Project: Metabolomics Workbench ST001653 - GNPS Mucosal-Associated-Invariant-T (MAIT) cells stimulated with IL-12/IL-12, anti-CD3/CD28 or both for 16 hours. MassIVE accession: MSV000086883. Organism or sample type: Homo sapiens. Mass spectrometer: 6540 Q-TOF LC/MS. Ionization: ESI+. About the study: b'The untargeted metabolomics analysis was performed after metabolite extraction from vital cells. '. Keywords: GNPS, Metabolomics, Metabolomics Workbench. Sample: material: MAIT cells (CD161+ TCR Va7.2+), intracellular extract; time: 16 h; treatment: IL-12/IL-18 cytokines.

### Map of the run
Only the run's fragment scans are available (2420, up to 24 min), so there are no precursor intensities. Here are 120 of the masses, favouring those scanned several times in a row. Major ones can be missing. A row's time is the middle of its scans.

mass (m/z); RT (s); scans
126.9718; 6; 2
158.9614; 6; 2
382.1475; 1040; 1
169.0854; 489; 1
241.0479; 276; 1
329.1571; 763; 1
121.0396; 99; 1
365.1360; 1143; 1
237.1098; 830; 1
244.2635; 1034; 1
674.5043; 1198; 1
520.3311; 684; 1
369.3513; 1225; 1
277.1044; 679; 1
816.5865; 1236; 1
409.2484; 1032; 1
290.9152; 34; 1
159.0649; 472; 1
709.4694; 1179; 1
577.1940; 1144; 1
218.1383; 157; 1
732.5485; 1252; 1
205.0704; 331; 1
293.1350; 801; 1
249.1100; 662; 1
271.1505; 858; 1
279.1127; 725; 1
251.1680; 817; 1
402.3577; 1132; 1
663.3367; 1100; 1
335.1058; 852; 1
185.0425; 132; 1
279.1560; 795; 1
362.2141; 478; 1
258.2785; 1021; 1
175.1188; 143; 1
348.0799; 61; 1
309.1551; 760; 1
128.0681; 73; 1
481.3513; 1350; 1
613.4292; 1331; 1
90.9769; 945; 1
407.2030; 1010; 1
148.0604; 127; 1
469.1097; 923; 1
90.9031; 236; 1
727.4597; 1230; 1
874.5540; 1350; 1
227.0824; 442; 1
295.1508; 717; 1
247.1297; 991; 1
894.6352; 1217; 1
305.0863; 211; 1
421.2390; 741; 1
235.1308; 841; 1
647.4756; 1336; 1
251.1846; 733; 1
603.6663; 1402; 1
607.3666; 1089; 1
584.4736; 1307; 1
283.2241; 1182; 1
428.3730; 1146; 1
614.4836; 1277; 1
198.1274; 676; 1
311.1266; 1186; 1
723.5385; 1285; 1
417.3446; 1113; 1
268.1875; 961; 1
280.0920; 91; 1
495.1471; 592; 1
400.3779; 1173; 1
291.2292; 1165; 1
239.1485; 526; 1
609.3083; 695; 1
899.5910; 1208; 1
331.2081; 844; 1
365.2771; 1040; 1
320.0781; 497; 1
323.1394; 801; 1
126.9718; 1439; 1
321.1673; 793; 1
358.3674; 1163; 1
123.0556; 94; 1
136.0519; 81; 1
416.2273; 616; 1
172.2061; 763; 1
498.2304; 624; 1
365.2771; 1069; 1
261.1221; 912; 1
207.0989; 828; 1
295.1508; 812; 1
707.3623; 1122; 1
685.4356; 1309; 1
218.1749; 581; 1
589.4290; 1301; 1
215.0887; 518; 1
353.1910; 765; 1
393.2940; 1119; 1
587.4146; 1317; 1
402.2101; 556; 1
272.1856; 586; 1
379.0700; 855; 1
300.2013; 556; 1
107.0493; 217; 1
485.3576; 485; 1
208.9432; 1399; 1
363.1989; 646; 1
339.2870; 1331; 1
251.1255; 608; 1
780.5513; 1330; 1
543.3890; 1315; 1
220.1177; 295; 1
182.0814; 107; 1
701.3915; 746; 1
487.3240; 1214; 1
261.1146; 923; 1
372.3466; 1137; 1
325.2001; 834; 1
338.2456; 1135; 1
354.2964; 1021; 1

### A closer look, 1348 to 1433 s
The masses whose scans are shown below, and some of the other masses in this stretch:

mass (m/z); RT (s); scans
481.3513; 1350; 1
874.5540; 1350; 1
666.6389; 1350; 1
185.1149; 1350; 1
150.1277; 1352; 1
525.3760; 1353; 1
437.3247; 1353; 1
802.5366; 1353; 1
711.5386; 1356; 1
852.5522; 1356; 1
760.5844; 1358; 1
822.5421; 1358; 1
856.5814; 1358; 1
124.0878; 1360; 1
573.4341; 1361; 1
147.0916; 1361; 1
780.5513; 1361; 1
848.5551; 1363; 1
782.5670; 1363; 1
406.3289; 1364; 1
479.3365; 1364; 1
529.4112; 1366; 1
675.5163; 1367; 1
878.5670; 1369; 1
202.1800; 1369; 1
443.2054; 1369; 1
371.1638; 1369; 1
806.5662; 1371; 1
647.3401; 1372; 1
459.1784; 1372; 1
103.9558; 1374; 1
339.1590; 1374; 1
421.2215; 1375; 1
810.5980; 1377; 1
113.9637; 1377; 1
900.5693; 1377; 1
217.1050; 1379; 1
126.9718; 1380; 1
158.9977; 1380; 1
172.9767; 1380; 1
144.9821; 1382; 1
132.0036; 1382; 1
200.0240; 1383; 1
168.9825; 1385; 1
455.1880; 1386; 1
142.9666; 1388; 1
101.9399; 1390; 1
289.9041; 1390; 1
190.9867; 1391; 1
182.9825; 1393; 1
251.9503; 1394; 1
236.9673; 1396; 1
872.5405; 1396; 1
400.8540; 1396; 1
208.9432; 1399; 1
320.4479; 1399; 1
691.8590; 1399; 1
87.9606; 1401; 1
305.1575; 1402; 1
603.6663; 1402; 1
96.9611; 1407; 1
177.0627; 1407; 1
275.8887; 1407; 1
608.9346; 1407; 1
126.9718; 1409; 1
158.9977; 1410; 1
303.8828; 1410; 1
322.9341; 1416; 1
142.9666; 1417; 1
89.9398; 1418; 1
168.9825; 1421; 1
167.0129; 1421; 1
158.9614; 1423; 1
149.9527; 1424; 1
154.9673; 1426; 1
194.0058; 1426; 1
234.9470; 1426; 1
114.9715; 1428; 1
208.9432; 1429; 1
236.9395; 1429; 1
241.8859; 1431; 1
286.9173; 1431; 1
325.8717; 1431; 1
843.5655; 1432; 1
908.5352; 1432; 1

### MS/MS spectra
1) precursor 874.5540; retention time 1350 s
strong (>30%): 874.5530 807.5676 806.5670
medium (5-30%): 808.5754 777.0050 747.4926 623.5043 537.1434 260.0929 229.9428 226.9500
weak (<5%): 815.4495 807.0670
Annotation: Tentative composition C47H82NNaO10P+. Another ion of the same compound would help confirm this. Estimated probability 0.56.
Annotated peaks: m/z 260.0929 C14H14NO4+; m/z 874.5530 C47H82NNaO10P+ (precursor)

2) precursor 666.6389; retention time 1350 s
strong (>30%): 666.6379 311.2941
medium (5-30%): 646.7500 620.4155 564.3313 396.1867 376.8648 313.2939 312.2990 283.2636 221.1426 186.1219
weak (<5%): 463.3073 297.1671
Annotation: Tentative composition C42H84NO4+.

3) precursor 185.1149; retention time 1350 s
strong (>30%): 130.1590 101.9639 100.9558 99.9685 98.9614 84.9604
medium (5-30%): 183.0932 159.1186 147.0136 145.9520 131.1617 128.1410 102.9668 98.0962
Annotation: No formula scored well. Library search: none.

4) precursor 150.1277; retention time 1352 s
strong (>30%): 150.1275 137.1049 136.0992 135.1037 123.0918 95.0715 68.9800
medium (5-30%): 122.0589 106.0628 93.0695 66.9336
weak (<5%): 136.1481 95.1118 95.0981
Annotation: Tentative composition C10H16N+.

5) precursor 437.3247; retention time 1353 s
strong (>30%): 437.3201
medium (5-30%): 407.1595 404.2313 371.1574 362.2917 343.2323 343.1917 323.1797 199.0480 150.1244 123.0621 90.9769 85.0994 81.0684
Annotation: Mass differences fit C2H5NO2 to 362.2917. No formula scored well. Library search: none.

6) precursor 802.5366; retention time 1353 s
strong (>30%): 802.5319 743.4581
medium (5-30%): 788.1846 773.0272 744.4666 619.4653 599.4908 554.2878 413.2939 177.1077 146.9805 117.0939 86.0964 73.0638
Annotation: A weak lead: PC 36:5, C44H78NO8P, [M+Na]+.

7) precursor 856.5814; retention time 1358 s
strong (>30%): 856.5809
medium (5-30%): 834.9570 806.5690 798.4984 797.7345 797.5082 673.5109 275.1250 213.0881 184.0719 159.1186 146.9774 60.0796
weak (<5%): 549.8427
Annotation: Likely formula C48H84NO8P ([M+Na]+, ion C48H84NNaO8P+).

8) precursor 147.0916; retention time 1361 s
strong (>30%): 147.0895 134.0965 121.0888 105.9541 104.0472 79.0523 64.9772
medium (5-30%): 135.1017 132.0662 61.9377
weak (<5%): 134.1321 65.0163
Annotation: No formula scored well. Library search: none.

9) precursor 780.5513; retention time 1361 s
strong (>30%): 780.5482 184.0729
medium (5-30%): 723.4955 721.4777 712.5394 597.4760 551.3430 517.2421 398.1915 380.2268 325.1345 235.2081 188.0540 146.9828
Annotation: Mass differences fit C3H9N to 721.4777. No formula scored well. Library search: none.

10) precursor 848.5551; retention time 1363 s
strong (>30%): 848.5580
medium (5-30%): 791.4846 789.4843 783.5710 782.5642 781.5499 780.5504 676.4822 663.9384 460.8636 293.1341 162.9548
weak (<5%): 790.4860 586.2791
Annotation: Mass differences fit C3H9N to 789.4843. No formula scored well. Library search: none.

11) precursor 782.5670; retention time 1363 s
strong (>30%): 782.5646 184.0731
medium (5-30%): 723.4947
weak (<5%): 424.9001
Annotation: Tentative composition C44H81NO8P+. Estimated probability 0.67.
Annotated peaks: m/z 184.0731 C5H15NO4P+; m/z 723.4947 C41H72O8P+ loss of C3H9N; m/z 782.5646 C44H81NO8P+ (precursor)

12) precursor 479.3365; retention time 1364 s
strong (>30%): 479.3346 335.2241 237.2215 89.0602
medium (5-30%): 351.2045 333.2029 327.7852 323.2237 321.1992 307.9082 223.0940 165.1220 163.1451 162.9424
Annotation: Tentative composition C28H47O6+.

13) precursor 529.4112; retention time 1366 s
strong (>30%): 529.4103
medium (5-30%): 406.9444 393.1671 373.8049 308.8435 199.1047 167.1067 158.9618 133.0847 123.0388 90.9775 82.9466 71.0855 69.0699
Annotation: No formula scored well. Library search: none.

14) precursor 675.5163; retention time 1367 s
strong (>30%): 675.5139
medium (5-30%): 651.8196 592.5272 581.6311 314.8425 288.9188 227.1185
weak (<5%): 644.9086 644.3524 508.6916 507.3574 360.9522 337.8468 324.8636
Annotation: Reads as inorganic or metal-containing ion. Estimated probability 0.65.

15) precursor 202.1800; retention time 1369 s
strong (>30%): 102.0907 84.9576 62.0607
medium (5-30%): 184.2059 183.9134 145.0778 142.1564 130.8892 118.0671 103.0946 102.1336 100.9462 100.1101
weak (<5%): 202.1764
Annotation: [M+H]+ of C11H23NO2; best candidate, uncertain: 4-Hydroxy-1-(2-hydroxyethyl)-2,2,6,6-tetramethylpiperidine, CC1(C)CC(O)CC(C)(C)N1CCO. Some main peaks are unassigned, so the spectrum may be mixed.

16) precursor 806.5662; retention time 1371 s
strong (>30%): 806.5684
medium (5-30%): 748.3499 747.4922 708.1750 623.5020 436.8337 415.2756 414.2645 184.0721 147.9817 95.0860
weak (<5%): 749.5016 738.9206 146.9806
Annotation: Probably PC 36:3, C44H82NO8P, as [M+Na]+. Estimated probability 0.74.
Annotated peaks: m/z 95.0860 C7H11+; m/z 414.2645 C25H36NO4+; m/z 747.4922 C41H73NaO8P+ loss of C3H9N; m/z 806.5684 C44H82NNaO8P+ (precursor)

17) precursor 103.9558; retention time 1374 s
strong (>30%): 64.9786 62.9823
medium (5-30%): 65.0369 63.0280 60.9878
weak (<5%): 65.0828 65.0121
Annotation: Reads as inorganic or metal-containing ion. A better scan would help confirm this. Estimated probability 0.78.

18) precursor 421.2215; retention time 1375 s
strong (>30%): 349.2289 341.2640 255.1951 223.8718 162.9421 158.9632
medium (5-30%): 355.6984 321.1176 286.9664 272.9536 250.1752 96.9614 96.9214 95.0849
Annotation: Mass differences fit SO3 to 341.2640. No formula scored well. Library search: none.

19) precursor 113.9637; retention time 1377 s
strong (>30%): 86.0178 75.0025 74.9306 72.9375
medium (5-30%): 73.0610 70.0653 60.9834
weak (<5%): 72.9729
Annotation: Reads as inorganic or metal-containing ion. Estimated probability 0.80.

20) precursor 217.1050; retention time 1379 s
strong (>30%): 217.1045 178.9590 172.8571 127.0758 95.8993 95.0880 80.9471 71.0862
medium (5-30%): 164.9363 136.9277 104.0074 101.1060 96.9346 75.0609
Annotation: No formula scored well. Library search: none.

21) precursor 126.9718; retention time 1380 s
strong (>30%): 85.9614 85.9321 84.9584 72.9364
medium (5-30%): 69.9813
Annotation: Reads as inorganic or metal-containing ion. Estimated probability 0.65.

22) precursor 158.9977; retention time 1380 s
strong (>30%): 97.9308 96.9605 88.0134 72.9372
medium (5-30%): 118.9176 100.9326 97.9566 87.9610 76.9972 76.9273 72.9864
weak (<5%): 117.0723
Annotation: Reads as inorganic or metal-containing ion. Estimated probability 0.80.

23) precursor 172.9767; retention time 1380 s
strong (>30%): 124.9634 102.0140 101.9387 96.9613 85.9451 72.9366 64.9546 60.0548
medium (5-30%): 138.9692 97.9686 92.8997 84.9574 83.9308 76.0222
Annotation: Reads as inorganic or metal-containing ion. Estimated probability 0.65.

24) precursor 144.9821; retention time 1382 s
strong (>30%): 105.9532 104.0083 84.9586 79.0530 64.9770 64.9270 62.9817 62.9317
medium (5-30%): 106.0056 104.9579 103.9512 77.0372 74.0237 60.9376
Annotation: Reads as inorganic or metal-containing ion. A better scan would help confirm this. Estimated probability 0.77.

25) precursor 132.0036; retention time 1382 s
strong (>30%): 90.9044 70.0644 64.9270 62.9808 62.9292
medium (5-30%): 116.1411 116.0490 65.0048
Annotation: Reads as inorganic or metal-containing ion. Estimated probability 0.65.

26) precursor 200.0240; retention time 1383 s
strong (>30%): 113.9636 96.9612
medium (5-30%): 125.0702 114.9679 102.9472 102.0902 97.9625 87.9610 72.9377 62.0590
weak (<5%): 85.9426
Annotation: Reads as inorganic or metal-containing ion. Estimated probability 0.80.

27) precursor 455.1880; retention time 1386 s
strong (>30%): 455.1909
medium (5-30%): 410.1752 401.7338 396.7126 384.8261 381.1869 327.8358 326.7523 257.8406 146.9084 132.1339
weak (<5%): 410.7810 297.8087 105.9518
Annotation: Mass differences fit C2H2O3 to 381.1869. No formula scored well. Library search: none.

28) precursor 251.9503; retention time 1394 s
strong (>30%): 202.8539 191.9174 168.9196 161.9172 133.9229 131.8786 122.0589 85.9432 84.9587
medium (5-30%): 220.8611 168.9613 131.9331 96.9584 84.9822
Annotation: Reads as inorganic or metal-containing ion. Estimated probability 0.65.

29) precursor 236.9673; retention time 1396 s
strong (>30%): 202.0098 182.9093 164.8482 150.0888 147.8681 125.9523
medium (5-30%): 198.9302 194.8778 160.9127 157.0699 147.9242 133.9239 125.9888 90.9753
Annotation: Reads as inorganic or metal-containing ion. Estimated probability 0.65.

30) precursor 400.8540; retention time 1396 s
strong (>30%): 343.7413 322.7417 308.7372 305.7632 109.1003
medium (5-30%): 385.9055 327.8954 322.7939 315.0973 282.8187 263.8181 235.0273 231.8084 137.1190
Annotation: Reads as inorganic or metal-containing ion. Estimated probability 0.65.

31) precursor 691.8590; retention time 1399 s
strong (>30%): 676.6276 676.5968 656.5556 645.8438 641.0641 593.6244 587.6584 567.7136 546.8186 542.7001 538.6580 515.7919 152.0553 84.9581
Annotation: Reads as inorganic or metal-containing ion. Estimated probability 0.65.

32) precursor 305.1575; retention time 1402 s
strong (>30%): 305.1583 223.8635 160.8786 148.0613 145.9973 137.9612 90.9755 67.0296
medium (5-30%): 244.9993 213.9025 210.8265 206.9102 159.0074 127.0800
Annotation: No formula scored well. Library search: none.

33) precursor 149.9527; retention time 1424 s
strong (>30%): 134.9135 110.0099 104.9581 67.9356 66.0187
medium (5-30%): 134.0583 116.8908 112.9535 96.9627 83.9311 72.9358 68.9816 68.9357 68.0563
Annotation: Reads as inorganic or metal-containing ion. Estimated probability 0.65.

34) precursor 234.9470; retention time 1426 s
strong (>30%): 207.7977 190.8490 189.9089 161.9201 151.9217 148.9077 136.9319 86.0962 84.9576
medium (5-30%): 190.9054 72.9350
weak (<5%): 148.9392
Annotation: Reads as inorganic or metal-containing ion. Estimated probability 0.65.

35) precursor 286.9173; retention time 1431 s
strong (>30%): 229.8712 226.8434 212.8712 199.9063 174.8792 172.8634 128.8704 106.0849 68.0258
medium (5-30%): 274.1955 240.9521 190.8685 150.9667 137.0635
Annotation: Reads as inorganic or metal-containing ion. Estimated probability 0.65.

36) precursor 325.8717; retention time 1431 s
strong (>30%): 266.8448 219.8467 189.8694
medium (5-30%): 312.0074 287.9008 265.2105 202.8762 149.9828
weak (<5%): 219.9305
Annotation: Reads as inorganic or metal-containing ion. Estimated probability 0.65.

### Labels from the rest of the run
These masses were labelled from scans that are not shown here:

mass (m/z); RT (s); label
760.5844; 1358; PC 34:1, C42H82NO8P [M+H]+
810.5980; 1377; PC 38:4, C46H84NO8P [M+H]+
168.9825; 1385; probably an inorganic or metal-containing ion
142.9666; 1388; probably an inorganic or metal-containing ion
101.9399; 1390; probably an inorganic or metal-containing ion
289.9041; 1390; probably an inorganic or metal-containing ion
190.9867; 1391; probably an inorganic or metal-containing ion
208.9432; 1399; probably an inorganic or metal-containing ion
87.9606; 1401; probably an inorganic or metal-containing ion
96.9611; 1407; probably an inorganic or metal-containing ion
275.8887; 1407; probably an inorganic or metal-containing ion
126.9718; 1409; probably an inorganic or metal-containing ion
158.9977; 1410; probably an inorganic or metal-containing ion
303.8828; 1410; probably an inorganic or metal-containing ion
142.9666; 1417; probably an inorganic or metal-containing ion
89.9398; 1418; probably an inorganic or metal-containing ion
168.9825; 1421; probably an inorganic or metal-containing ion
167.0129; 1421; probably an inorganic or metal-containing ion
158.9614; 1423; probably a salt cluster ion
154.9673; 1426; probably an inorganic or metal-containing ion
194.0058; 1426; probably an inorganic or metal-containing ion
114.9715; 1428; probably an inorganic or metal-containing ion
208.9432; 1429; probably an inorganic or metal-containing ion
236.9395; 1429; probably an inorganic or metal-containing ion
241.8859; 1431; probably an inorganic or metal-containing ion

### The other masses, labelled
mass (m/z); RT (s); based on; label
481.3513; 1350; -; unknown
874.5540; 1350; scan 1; tentatively C47H82NNaO10P+
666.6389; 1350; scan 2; tentatively C42H84NO4+
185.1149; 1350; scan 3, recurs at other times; unknown (perhaps background, or a peak's tail)
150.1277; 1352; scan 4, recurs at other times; tentatively C10H16N+ (perhaps background, or a peak's tail)
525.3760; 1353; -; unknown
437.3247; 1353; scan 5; unknown
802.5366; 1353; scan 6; tentatively PC 36:5, C44H78NO8P [M+Na]+
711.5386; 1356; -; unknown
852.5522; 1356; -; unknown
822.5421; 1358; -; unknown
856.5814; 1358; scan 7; probably C48H84NO8P [M+Na]+
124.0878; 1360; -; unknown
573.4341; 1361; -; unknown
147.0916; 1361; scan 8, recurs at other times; unknown (perhaps background, or a peak's tail)
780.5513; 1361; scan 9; unknown
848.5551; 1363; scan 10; unknown
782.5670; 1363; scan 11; tentatively C44H81NO8P+
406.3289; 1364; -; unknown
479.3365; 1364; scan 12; tentatively C28H47O6+
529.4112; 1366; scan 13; unknown
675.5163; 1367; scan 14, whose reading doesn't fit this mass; unknown
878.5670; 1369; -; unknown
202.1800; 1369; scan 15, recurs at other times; tentatively 4-Hydroxy-1-(2-hydroxyethyl)-2,2,6,6-tetramethylpiperidine, C11H23NO2 [M+H]+ (the spectrum may be mixed), usually a lab contaminant (perhaps background, or a peak's tail)
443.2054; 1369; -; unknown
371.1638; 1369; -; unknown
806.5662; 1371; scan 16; likely PC 36:3, C44H82NO8P [M+Na]+
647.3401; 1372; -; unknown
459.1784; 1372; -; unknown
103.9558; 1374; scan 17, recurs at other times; probably an inorganic or metal-containing ion (perhaps background, or a peak's tail)
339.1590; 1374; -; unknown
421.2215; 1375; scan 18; unknown
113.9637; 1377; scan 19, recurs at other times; probably an inorganic or metal-containing ion (perhaps background, or a peak's tail)
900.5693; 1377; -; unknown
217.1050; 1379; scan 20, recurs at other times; unknown (perhaps background, or a peak's tail)
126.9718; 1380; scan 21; probably an inorganic or metal-containing ion
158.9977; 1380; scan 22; probably an inorganic or metal-containing ion
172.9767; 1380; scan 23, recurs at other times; probably an inorganic or metal-containing ion (perhaps background, or a peak's tail)
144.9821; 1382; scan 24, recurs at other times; probably an inorganic or metal-containing ion (perhaps background, or a peak's tail)
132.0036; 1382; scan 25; probably an inorganic or metal-containing ion
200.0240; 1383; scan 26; probably an inorganic or metal-containing ion
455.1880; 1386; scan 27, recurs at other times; unknown (perhaps background, or a peak's tail)
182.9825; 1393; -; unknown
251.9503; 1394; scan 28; probably an inorganic or metal-containing ion
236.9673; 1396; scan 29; probably an inorganic or metal-containing ion
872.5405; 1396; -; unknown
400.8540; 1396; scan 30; probably an inorganic or metal-containing ion
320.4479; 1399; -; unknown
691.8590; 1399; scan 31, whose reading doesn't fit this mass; unknown
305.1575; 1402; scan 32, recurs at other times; unknown (perhaps background, or a peak's tail)
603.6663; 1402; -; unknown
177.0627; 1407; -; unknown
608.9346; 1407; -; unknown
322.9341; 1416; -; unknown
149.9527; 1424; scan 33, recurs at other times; probably an inorganic or metal-containing ion (perhaps background, or a peak's tail)
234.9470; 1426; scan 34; probably an inorganic or metal-containing ion
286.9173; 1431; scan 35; probably an inorganic or metal-containing ion
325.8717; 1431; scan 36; probably an inorganic or metal-containing ion
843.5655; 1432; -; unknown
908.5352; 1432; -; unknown